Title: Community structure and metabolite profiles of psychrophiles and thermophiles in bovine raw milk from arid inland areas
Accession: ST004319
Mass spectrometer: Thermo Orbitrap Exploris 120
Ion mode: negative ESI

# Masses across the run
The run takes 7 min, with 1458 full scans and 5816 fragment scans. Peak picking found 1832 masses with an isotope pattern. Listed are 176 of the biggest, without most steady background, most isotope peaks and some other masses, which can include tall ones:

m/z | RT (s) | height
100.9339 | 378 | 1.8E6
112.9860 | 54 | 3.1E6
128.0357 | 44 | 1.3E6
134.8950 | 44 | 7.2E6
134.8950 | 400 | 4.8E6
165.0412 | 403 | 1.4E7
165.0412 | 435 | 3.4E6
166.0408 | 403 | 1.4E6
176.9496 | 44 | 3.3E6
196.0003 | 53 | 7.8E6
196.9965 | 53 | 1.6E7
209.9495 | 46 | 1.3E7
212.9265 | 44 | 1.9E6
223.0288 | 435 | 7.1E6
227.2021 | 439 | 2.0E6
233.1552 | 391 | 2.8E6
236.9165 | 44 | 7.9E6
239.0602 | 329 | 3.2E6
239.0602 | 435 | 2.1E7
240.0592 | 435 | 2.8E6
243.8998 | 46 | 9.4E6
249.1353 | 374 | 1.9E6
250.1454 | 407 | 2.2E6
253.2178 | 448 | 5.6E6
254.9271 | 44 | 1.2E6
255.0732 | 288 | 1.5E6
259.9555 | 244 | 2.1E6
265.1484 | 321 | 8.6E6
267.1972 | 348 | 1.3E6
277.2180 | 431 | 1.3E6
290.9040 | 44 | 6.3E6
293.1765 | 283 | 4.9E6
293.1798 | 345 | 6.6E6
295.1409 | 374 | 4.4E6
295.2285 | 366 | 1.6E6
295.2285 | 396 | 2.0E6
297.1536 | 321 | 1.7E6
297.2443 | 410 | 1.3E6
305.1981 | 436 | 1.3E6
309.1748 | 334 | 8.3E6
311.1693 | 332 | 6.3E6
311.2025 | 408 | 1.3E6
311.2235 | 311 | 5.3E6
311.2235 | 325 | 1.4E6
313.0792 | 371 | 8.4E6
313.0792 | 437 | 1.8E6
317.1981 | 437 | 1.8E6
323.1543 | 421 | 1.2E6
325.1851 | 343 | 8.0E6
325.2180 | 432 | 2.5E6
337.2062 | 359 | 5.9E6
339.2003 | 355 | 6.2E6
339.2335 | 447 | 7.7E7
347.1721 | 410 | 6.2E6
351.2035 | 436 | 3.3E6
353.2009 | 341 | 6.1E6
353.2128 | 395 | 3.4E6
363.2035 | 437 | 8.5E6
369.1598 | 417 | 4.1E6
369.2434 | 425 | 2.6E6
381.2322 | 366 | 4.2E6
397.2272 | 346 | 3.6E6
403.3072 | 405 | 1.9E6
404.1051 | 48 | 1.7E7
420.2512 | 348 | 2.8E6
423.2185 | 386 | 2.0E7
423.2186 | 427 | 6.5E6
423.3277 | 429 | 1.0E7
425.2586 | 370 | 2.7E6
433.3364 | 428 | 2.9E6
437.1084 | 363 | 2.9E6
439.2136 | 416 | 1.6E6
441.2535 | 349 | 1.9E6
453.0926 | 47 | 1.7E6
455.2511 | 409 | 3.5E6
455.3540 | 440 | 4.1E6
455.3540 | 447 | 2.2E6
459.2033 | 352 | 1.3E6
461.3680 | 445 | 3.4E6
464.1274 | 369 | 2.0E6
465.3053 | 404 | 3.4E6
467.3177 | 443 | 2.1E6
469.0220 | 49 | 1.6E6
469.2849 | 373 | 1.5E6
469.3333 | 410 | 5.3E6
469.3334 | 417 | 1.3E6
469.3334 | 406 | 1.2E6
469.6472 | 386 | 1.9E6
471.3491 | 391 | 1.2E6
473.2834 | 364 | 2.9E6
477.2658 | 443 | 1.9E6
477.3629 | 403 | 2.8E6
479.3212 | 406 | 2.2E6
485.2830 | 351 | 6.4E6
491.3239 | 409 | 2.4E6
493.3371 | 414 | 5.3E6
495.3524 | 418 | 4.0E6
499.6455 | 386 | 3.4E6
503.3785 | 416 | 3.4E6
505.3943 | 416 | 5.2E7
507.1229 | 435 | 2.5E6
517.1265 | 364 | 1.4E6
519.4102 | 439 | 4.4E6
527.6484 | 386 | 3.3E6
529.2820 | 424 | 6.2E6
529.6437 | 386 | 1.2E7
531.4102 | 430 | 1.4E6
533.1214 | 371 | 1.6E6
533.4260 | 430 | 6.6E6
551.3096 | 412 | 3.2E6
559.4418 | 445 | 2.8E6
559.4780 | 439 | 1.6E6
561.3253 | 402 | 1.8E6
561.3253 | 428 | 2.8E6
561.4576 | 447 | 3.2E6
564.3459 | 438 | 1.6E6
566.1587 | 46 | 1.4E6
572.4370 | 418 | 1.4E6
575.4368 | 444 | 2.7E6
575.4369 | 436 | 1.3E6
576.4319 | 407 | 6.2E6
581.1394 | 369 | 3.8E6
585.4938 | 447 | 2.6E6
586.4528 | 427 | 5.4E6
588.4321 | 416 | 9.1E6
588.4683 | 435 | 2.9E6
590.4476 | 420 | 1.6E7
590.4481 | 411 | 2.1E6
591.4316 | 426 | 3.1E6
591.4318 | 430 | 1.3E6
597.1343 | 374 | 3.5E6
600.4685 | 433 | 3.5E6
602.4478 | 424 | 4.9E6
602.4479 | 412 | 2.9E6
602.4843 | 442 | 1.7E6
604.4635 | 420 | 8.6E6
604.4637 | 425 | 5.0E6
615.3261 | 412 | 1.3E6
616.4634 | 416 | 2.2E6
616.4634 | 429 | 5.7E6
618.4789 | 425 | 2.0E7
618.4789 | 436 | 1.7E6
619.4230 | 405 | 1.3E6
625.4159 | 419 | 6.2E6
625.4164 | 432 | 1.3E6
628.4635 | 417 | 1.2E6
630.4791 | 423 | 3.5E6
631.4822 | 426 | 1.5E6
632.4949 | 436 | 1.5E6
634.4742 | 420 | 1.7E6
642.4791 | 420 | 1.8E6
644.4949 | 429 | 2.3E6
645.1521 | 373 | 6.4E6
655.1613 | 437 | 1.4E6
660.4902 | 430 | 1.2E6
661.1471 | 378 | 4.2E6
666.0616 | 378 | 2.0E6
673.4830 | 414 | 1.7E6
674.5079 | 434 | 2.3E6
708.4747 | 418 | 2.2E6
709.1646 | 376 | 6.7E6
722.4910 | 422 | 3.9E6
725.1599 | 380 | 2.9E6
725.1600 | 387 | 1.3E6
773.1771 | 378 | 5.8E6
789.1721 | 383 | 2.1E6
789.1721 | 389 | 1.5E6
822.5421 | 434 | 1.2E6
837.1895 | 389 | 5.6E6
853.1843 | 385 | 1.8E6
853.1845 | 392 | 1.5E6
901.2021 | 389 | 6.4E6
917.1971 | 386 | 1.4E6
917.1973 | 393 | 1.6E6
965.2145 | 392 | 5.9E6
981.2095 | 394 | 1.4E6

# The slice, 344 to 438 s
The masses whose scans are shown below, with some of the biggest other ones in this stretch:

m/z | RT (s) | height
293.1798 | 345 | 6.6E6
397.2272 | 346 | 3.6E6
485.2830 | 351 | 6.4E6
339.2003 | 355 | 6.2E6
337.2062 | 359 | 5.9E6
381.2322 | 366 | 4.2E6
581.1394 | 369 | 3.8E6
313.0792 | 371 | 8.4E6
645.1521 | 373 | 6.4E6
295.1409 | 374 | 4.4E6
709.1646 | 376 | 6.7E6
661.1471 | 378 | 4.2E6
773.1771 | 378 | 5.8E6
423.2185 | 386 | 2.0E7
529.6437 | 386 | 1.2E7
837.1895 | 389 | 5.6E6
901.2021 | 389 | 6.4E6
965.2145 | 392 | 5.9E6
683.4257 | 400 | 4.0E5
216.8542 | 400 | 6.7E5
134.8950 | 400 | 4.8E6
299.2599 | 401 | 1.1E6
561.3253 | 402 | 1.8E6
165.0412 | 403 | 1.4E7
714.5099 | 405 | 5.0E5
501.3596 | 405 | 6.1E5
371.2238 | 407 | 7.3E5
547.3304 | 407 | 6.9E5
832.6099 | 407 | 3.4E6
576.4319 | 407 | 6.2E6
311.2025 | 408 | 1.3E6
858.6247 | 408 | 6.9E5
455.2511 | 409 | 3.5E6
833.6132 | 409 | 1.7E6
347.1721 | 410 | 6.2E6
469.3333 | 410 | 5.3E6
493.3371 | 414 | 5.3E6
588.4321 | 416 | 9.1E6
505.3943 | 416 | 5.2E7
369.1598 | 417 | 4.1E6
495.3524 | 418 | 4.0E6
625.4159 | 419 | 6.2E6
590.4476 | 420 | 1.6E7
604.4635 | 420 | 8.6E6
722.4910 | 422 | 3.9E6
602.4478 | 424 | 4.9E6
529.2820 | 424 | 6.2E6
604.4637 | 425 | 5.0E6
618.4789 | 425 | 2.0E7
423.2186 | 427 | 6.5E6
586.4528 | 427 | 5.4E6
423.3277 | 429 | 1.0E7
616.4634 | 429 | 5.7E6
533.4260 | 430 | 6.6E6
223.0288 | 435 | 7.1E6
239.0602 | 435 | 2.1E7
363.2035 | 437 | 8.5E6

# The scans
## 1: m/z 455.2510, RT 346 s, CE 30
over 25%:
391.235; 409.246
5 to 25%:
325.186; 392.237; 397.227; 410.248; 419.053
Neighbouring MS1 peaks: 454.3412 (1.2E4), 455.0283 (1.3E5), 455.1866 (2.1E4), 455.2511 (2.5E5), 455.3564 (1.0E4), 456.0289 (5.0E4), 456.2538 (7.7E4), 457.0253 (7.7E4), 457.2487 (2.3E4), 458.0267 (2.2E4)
Neutral losses: CH2O2 to 409.246, CH2O2 + H2O to 391.235. Formula candidates: C20H39O11-, score 0.84. Assuming C20H39O11-: fragment formulas: 409.246 C19H37O9-, 391.235 C19H35O8-, 325.186 C14H29O8-. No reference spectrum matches.

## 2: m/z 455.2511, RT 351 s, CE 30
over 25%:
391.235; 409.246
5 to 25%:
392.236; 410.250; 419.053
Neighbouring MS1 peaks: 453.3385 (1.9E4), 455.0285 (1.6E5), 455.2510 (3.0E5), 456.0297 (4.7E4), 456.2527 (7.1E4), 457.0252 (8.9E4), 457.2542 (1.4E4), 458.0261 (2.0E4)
Neutral losses: CH2O2 to 409.246, CH2O2 + H2O to 391.235. Formula candidates: C23H40N2O3PS-, score 0.15. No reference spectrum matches.

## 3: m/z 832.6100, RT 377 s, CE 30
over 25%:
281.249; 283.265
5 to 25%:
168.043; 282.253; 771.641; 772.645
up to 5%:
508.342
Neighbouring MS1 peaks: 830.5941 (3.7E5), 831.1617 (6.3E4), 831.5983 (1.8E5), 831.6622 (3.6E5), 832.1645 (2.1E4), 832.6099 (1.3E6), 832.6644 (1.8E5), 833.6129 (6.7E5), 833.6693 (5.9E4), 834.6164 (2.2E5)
Lipid PC 36:1 (C44H86NO8P, [M+HCOO]-); chains and positions are not fixed. Estimated probability 0.98.
Peaks:
  168.043 C4H11NO4P-
  281.249 C18H33O2-
  283.265 C18H35O2-
  508.342 C25H51NO7P-

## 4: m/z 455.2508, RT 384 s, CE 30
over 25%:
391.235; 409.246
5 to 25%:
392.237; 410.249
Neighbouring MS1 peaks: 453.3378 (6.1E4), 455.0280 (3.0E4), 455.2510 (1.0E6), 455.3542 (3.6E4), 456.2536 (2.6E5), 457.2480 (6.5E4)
Neutral losses: CH2O2 to 409.246, CH2O2 + H2O to 391.235. No confident formula. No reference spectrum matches.

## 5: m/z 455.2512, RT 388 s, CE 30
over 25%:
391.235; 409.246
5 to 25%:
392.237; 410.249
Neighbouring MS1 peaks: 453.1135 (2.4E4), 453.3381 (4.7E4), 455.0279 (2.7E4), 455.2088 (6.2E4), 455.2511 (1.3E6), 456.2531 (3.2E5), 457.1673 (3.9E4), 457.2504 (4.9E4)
Neutral losses: CH2O2 to 409.246, CH2O2 + H2O to 391.235. No confident formula. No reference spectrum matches.

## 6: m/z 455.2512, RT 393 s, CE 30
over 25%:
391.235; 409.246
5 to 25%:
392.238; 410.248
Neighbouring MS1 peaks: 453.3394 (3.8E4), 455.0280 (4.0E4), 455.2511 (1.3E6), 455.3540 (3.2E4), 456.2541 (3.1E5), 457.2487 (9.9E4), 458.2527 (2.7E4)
Neutral losses: CH2O2 to 409.246, CH2O2 + H2O to 391.235. No confident formula. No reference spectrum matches.

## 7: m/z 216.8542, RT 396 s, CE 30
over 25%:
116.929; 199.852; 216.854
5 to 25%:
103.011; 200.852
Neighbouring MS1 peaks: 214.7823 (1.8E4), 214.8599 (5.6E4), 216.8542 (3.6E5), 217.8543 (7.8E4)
Reads as inorganic or metal-containing ion. Estimated probability 0.80.

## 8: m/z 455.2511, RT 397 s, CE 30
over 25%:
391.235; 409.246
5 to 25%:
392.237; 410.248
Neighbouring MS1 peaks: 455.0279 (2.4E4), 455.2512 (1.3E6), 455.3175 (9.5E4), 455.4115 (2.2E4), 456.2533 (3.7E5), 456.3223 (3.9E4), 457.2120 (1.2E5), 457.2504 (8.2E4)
Neutral losses: CH2O2 to 409.246, CH2O2 + H2O to 391.235. No confident formula. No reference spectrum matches.

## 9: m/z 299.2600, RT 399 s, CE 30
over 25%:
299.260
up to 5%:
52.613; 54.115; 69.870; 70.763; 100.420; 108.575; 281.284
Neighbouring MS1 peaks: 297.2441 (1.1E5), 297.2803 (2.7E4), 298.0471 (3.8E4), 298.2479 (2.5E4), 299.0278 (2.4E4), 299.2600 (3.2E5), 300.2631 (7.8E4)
Tentative composition C18H35O3-. Another ion of the same compound would help confirm this.

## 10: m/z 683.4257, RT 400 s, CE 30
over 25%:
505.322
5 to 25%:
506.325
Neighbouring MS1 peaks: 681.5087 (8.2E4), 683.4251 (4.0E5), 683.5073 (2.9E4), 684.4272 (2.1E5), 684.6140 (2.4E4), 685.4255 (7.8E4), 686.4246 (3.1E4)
Formula candidates: C34H59N4O10-, score 0.09. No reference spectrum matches.

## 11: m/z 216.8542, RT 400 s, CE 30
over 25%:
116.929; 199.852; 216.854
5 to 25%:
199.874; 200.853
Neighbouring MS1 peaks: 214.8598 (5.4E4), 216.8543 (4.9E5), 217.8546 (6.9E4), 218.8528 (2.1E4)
Reads as inorganic or metal-containing ion. Estimated probability 0.80.

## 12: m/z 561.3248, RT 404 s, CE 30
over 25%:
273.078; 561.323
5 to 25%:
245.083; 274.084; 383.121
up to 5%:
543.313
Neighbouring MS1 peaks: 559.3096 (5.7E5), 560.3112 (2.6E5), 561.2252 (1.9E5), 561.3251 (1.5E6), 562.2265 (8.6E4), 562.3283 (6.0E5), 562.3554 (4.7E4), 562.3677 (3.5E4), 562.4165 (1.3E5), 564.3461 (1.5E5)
No confident formula. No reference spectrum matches.

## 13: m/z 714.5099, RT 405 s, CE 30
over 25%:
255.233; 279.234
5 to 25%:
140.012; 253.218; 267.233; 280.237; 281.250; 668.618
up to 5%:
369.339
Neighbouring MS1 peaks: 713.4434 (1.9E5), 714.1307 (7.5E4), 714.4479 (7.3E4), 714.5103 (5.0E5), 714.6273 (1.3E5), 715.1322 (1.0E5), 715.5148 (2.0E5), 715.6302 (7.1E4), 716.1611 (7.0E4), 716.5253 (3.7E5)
PE 16:0_18:2, C39H74NO8P, [M-H]-; phosphatidylethanolamine by its class-specific fragments.
Peaks:
  140.012 C2H7NO4P-
  253.218 C16H29O2-
  255.233 C16H31O2-
  267.233 C17H31O2-
  279.234 C18H31O2-
  281.250 C18H33O2-
  369.339 C23H45O3-

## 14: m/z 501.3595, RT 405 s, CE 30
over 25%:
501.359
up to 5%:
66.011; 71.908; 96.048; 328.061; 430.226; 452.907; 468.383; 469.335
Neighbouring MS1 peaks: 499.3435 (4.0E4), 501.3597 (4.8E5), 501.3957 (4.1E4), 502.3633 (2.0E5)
Tentative composition C31H49O5-.

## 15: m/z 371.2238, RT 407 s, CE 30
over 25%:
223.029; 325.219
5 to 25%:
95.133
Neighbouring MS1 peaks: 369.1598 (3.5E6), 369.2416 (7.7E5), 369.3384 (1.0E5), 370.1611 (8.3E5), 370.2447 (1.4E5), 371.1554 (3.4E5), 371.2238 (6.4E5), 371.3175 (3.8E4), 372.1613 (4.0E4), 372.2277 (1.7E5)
The ion is C23H31O4-. Estimated probability 1.00.
Peaks:
  325.219 C22H29O2- loss of CH2O2

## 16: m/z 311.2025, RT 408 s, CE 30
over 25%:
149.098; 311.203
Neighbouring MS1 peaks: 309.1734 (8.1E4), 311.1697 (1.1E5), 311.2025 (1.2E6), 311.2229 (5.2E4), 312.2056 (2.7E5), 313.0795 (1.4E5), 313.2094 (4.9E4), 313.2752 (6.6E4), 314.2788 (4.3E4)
Ion C21H27O2-, likely [M-H]- of C21H28O2; structure open. Estimated probability 0.99. Likely class: Benzene and substituted derivatives.
Peaks:
  149.098 C10H13O-
  311.203 C21H27O2- precursor
Chance of each structure for C21H28O2 [M-H]-:
  4-tert-butyl-2-[(5-tert-butyl-2-hydroxyphenyl)methyl]phenol, CC(C)(C)c1ccc(O)c(Cc2cc(C(C)(C)C)ccc2O)c1: 0.13
  Cc1ccc(C(C)C)c(O)c1Cc1c(C)ccc(C(C)C)c1O: 0.09
  2-tert-butyl-6-[(3-tert-butyl-2-hydroxyphenyl)methyl]phenol, CC(C)(C)c1cccc(Cc2cccc(C(C)(C)C)c2O)c1O: 0.05
  4-butan-2-yl-2-[(5-butan-2-yl-2-hydroxyphenyl)methyl]phenol, CCC(C)c1ccc(O)c(Cc2cc(C(C)CC)ccc2O)c1: 0.04
  Cc1cc(Cc2cc(C)c(C(C)C)cc2O)c(O)cc1C(C)C: 0.03
  something else: 0.66

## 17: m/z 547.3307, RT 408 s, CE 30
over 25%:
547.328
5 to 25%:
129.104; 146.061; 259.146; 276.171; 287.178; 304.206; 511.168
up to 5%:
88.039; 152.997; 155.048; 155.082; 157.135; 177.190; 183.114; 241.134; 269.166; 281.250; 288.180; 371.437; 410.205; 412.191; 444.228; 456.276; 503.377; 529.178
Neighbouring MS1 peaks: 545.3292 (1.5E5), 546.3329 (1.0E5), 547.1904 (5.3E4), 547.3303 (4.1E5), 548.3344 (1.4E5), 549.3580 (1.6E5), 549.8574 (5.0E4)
Ion C32H43N4O4-, likely [M-H]- of C32H44N4O4; structure open. Estimated probability 0.93. Likely class: Carboxylic acids and derivatives.
Peaks:
  129.104 C6H13N2O-
  146.061 C9H8NO-
  155.082 C7H11N2O2-
  157.135 C8H17N2O-
  183.114 C9H15N2O2-
  259.146 C15H19N2O2-
  269.166 C17H21N2O-
  276.171 C15H22N3O2-
  281.250 C18H33O2-
  287.178 C17H23N2O2-
  304.206 C19H28O3-•
  456.276 C25H36N4O4-•
  547.328 C32H43N4O4- precursor

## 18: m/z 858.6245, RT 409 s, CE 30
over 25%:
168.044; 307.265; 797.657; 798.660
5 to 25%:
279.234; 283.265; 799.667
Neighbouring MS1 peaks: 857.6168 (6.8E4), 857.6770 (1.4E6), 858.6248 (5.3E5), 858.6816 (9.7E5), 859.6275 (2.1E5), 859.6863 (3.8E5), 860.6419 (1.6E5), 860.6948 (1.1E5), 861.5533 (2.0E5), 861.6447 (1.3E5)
Tentative composition C47H89NO10P-. The spectrum may be mixed.

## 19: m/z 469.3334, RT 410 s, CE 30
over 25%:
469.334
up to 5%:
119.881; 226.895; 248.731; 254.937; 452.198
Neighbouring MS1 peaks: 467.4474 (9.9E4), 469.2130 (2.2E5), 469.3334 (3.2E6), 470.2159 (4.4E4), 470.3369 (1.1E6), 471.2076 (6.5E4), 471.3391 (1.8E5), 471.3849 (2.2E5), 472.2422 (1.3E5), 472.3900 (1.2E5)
The ion is C30H45O4-.

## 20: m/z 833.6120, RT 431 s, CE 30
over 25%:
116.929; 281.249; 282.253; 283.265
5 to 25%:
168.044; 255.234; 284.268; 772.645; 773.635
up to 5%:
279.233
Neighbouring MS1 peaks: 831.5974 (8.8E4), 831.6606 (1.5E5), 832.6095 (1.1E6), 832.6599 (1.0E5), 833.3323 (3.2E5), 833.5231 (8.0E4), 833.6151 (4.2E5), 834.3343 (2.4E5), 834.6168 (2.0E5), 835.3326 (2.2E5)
Lipid PC 36:1 (C44H86NO8P, [M+HCOO]-); chains and positions are not fixed. The selected precursor is its M+1 isotope peak. Estimated probability 0.91. The spectrum may be mixed.

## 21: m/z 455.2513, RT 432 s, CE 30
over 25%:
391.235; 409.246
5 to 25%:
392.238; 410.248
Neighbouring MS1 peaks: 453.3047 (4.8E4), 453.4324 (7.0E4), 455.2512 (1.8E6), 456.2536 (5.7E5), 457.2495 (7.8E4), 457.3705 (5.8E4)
Neutral losses: CH2O2 to 409.246, CH2O2 + H2O to 391.235. Formula candidates: C23H40N2O3PS-, score 0.13. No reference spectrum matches.

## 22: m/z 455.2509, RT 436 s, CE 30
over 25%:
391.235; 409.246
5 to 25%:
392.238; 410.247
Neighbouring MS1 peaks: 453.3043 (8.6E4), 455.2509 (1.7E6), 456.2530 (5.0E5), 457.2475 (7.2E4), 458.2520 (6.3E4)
Neutral losses: CH2O2 to 409.246, CH2O2 + H2O to 391.235. No confident formula. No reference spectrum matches.

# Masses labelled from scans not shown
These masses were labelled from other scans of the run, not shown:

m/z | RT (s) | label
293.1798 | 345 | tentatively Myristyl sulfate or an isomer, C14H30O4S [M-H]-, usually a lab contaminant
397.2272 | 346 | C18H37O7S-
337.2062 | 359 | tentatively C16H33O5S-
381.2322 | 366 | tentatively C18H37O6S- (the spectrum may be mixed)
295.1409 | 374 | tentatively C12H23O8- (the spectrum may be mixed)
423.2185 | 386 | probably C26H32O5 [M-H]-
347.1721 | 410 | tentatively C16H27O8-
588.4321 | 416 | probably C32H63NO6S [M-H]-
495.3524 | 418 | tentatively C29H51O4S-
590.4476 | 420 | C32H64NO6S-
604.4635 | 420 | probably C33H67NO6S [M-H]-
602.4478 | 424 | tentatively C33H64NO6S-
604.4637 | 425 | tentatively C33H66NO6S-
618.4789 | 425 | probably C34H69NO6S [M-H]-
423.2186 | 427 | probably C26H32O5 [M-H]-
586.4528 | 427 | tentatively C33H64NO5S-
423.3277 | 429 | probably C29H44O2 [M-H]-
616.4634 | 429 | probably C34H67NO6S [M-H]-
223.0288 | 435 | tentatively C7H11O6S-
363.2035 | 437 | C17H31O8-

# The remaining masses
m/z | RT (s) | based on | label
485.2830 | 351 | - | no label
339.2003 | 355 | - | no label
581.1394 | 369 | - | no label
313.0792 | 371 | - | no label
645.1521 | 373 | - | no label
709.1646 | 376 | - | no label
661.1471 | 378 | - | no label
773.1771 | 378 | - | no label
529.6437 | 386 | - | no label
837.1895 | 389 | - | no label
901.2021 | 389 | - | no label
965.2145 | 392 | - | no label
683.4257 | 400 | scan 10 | no label
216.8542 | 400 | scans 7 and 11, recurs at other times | probably an inorganic or metal-containing ion (perhaps background, or a peak's tail)
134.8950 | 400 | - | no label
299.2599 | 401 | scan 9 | tentatively C18H35O3-
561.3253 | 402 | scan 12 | no label
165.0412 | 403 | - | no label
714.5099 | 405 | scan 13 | PE 16:0_18:2, C39H74NO8P [M-H]-
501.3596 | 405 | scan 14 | tentatively C31H49O5-
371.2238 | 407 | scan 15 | C23H31O4-
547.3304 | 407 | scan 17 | probably C32H44N4O4 [M-H]-
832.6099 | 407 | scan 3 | PC 36:1, C44H86NO8P [M+HCOO]-
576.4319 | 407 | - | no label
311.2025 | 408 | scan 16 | probably C21H28O2 [M-H]-
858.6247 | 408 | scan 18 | tentatively C47H89NO10P- (the spectrum may be mixed)
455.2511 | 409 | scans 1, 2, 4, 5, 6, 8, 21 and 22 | no label
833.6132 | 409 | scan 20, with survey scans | probably an isotope peak of 832.6099
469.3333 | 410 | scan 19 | probably C30H45O4-
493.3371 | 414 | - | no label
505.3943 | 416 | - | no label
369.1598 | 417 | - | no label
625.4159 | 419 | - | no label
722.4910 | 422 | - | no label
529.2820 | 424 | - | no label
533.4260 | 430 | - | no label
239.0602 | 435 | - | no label